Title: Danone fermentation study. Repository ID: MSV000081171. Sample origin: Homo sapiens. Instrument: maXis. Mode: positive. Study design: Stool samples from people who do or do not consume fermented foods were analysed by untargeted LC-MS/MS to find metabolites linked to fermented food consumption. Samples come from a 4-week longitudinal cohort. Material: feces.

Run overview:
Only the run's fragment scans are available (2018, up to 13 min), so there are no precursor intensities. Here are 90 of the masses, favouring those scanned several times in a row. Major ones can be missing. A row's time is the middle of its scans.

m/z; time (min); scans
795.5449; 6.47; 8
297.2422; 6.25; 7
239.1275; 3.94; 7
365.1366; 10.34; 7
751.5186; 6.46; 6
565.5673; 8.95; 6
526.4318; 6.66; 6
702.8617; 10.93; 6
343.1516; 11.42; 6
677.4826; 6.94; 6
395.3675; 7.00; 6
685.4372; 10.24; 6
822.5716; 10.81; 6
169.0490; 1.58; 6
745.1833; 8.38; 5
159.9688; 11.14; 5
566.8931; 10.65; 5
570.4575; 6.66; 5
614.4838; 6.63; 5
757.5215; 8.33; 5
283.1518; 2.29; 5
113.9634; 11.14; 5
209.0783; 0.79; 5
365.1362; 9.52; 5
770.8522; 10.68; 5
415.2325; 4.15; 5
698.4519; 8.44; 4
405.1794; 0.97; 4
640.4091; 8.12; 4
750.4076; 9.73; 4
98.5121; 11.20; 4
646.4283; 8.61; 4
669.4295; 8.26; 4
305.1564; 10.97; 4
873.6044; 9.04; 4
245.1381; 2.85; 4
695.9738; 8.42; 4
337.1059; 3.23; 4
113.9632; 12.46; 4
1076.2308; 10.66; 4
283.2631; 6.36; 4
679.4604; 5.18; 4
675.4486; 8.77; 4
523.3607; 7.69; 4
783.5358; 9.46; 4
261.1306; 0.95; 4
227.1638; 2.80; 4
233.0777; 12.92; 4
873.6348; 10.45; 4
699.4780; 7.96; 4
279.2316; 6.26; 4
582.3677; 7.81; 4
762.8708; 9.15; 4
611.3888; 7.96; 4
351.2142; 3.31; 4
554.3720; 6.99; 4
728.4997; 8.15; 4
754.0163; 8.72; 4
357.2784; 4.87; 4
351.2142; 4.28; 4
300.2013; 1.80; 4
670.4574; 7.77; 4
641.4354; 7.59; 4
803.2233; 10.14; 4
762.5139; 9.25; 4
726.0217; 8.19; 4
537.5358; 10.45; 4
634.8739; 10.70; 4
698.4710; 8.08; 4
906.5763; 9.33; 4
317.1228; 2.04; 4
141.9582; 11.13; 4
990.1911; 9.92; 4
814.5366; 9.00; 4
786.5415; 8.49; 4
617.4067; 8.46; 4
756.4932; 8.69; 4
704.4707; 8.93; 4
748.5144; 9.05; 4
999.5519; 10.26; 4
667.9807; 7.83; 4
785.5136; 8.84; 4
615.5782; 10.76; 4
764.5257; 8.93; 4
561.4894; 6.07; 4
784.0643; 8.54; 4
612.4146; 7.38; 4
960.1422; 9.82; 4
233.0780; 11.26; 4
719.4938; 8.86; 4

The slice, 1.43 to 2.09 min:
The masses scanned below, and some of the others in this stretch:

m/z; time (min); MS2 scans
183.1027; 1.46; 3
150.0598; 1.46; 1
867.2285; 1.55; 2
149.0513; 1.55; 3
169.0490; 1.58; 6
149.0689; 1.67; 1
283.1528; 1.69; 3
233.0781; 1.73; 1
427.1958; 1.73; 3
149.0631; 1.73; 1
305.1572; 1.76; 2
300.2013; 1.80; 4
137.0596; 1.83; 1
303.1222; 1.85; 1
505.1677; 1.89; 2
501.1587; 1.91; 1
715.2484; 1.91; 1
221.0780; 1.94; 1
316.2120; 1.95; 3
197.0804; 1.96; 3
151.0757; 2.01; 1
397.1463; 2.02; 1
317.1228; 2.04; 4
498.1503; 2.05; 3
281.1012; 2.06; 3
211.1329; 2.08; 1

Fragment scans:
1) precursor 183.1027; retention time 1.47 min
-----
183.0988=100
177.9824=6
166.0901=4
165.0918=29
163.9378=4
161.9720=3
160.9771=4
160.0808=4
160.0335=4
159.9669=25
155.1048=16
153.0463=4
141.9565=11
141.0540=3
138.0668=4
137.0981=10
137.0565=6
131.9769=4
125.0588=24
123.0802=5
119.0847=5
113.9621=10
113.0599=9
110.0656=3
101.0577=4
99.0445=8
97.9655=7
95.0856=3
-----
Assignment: Losses from the precursor: H2O to 165.0918, CH2O2 to 137.0981. By mass alone: 165.0918 C10H13O2+, 119.0847 C9H11+, 113.0599 C6H9O2+, 99.0445 C5H7O2+, 95.0856 C7H11+. Formula: undetermined. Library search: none.

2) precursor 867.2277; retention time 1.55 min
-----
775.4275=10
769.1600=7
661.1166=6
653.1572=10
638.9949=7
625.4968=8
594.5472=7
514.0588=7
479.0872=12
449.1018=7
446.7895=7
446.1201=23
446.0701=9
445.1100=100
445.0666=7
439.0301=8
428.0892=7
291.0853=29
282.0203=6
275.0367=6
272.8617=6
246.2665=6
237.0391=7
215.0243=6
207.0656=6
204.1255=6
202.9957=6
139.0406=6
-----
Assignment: Ion formula probably C40H44NaO20+. A better scan would help confirm this.
Fragment ions: 207.0656 = C11H11O4+; 237.0391 = C11H9O6+; 275.0367 = C8H12NaO9+; 449.1018 = C28H17O6+; 653.1572 = C25H33O20+; 661.1166 = C31H26NaO15+

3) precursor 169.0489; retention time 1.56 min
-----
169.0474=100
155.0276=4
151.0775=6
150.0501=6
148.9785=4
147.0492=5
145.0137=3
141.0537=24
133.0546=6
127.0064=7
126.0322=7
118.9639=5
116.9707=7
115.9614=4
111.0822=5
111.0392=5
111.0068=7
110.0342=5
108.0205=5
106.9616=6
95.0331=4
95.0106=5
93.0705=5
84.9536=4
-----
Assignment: Losses from the precursor: CO to 141.0537. By mass alone: 111.0068 C5H3O3+, 110.0342 C4H4N3O+, 93.0705 C7H9+. Tentative formulas, best first: C8H9O4+ 0.22. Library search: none.

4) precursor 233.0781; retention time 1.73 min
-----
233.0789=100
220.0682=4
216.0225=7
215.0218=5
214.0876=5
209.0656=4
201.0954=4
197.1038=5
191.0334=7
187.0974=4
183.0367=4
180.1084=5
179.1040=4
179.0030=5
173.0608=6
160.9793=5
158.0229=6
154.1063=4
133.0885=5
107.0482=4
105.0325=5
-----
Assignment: Ion formula probably C11H14NaO4+. This ion alone may not settle the call.

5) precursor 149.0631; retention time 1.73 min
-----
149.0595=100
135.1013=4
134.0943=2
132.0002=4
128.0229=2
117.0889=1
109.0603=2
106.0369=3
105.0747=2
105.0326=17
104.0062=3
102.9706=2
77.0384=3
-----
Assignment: Losses from the precursor: C2H7N to 104.0062. Formula: undetermined. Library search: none.

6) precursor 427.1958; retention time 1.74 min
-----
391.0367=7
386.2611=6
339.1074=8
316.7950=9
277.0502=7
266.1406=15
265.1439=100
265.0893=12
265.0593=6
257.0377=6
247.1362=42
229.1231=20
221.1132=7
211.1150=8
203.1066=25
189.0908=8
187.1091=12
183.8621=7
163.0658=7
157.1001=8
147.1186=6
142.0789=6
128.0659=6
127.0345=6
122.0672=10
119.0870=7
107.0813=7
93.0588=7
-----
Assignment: C21H31O9+; most likely C21H30O9 as [M+H]+. No structure assigned.
Fragment ions: 157.1001 = C12H13+; 189.0908 = C12H13O2+; 203.1066 = C13H15O2+; 229.1231 = C15H17O2+; 265.1439 = C15H21O4+; 339.1074 = C16H19O8+ loss of C5H12O

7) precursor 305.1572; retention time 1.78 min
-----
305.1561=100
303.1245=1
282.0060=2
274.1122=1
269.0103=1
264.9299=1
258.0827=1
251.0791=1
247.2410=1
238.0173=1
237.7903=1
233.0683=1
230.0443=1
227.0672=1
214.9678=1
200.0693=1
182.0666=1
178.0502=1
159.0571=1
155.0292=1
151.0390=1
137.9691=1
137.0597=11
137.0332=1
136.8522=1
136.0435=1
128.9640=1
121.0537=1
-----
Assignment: Tentatively Hexaethylene glycol, OCCOCCOCCOCCOCCOCCO (C12H26O7, [M+Na]+). This ion alone may not settle the call.
Fragment ions: 137.0597 = C8H9O2+; 305.1561 = C12H26NaO7+ precursor

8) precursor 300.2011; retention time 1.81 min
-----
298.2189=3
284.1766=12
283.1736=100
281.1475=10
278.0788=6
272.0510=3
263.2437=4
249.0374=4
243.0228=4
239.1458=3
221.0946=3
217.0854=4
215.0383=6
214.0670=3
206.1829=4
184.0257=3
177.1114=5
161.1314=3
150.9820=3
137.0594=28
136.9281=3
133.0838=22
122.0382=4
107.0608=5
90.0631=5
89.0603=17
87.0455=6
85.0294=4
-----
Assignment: Elutes with scan 7, and the two masses fit one molecule, C12H26O7, as [M+Na]+ there and [M+NH4]+ here. Tentatively Hexaethylene glycol, OCCOCCOCCOCCOCCOCCO (C12H26O7, [M+NH4]+).
Chance of each structure for C12H26O7 [M+NH4]+: Hexaethylene glycol, OCCOCCOCCOCCOCCOCCO (0.58); COC(COCCOCCOCC(OC)OC)OC (0.07); not listed (0.35)
Fragment ions: 89.0603 = C4H9O2+; 137.0594 = C8H9O2+; 283.1736 = C12H27O7+ loss of NH3

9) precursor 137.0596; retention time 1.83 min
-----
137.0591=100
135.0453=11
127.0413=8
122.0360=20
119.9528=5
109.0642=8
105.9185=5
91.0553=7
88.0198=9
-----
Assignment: Composition C8H9O2+; not identified further.

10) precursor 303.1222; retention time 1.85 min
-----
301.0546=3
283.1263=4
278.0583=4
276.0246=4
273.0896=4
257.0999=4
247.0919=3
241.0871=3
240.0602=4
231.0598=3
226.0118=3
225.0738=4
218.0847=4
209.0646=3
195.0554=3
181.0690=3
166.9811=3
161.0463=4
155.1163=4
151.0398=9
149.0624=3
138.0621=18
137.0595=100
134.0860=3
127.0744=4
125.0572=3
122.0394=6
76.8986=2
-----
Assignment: C17H19O5+; most likely C17H18O5 as [M+H]+. No structure assigned.
Fragment ions: 137.0595 = C8H9O2+; 151.0398 = C8H7O3+

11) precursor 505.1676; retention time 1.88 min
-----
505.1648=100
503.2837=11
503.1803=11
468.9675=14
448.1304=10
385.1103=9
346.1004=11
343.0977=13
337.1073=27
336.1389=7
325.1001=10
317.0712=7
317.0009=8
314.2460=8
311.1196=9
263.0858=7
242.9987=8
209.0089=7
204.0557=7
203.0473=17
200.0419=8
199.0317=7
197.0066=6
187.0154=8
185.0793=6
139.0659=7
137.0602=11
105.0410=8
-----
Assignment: Ion formula probably C23H30NaO11+. A better scan would help confirm this.

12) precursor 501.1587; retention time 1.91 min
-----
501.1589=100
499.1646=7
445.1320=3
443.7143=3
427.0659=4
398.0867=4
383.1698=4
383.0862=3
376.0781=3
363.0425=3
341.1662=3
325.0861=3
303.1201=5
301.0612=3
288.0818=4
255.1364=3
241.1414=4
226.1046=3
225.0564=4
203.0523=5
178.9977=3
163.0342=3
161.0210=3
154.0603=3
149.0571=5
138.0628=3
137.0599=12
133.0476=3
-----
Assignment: Ion formula probably C20H30NaO13+. A better scan would help confirm this.

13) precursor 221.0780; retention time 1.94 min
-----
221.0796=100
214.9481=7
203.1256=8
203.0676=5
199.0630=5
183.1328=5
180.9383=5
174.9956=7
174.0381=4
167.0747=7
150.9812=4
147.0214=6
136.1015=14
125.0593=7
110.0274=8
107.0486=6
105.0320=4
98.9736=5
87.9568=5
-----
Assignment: Ion formula probably C10H14NaO4+. A better scan would help confirm this.

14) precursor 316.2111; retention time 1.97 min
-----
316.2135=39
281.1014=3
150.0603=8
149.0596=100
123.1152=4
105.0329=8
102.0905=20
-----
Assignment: C16H30NO5+; most likely C16H29NO5 as [M+H]+. No structure assigned. A better scan would help confirm this.
Chance of each structure for C16H29NO5 [M+H]+: COC(=O)CCC(=O)OCCN1C(C)(C)CC(O)CC1(C)C (0.17); COC(=O)CCC(=O)OC1CC(C)(C)N(CCO)C(C)(C)C1 (in silico) (0.04); not listed (0.79)
Fragment ions: 102.0905 = C5H12NO+; 105.0329 = C7H5O+; 149.0596 = C9H9O2+; 316.2135 = C16H30NO5+ precursor

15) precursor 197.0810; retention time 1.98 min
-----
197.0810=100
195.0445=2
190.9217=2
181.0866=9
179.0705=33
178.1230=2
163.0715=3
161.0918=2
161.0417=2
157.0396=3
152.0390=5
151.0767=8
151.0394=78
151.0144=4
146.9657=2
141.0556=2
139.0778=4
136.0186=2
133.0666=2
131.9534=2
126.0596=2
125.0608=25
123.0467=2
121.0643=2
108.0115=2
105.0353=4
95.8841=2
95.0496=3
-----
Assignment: C10H13O4+; most likely C10H12O4 as [M+H]+. No structure assigned. A better scan would help confirm this.
Chance of each structure for C10H12O4 [M+H]+: beta-Hydroxypropiovanillone, COc1cc(C(=O)CCO)ccc1O (0.31); Ethyl vanillate, CCOC(=O)c1ccc(O)c(OC)c1 (0.07); 2,4'-dihydroxy-3'-methoxypropiophenone, COc1cc(C(=O)C(C)O)ccc1O (0.03); not listed (0.59)
Fragment ions: 95.0496 = C6H7O+; 151.0394 = C8H7O3+ loss of C2H6O; 179.0705 = C10H11O3+ loss of H2O; 197.0810 = C10H13O4+ precursor

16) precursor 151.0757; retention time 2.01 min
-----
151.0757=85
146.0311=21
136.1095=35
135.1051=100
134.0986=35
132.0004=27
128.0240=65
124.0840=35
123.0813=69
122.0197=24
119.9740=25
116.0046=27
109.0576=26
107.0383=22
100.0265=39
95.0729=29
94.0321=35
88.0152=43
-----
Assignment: Composition C9H11O2+; not identified further. A better scan would help confirm this.

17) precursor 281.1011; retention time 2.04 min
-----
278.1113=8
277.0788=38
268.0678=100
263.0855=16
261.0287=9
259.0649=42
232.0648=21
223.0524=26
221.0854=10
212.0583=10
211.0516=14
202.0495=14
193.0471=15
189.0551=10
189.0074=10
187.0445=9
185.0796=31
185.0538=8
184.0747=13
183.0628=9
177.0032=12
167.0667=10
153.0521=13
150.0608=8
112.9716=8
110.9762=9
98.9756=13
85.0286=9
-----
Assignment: Ion formula probably C14H17O6+. A better scan would help confirm this. Some main peaks are unassigned, so the spectrum may be mixed.

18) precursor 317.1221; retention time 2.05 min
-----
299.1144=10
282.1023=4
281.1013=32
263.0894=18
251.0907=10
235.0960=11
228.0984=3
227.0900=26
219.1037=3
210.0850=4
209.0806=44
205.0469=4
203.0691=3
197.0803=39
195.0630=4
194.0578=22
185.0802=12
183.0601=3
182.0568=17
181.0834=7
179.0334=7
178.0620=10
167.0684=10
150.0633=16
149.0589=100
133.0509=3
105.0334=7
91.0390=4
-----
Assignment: C14H21O8+; most likely C14H20O8 as [M+H]+. No structure assigned.
Fragment ions: 105.0334 = C7H5O+; 149.0589 = C9H9O2+; 178.0620 = C10H10O3+•; 182.0568 = C9H10O4+•; 185.0802 = C9H13O4+; 194.0578 = C10H10O4+•; 197.0803 = C10H13O4+; 209.0806 = C11H13O4+; 227.0900 = C11H15O5+ loss of C3H6O3; 235.0960 = C13H15O4+; 251.0907 = C13H15O5+; 281.1013 = C14H17O6+ loss of 2 H2O

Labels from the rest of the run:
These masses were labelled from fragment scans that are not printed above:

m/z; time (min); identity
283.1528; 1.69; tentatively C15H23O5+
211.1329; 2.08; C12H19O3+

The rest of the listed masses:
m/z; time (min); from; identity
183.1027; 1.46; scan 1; unknown
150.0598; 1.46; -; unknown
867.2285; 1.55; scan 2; tentatively C40H44NaO20+
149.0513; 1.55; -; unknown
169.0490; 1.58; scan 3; unknown
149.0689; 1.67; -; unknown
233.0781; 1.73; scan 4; tentatively C11H14NaO4+
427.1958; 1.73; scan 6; probably C21H30O9 [M+H]+
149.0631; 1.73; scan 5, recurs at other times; unknown (perhaps background, or a peak's tail)
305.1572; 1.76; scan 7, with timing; probably [M+Na]+ of the molecule that gives 300.2013 (tentatively Hexaethylene glycol), usually a lab contaminant
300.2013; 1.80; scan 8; tentatively Hexaethylene glycol, C12H26O7 [M+NH4]+, usually a lab contaminant
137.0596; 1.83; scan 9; probably C8H9O2+
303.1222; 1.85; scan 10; probably C17H18O5 [M+H]+
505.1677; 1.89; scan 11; tentatively C23H30NaO11+
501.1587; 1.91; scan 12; tentatively C20H30NaO13+
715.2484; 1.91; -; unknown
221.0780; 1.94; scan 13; tentatively C10H14NaO4+
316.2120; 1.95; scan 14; probably C16H29NO5 [M+H]+
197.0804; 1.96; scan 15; probably C10H12O4 [M+H]+
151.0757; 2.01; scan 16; probably C9H11O2+
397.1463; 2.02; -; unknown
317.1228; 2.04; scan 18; probably C14H20O8 [M+H]+
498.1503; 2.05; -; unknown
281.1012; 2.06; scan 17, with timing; probably [M+H-2H2O]+ of the molecule that gives 317.1228 (C14H20O8)

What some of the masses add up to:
- At 1.80 min, 2 masses probably come from one molecule, tentatively Hexaethylene glycol (C12H26O7), usually a lab contaminant: 300.2013 [M+NH4]+ and 305.1572 [M+Na]+.
- At 2.04 min, 2 masses probably come from one molecule, C14H20O8: 317.1228 [M+H]+ and 281.1012 [M+H-2H2O]+.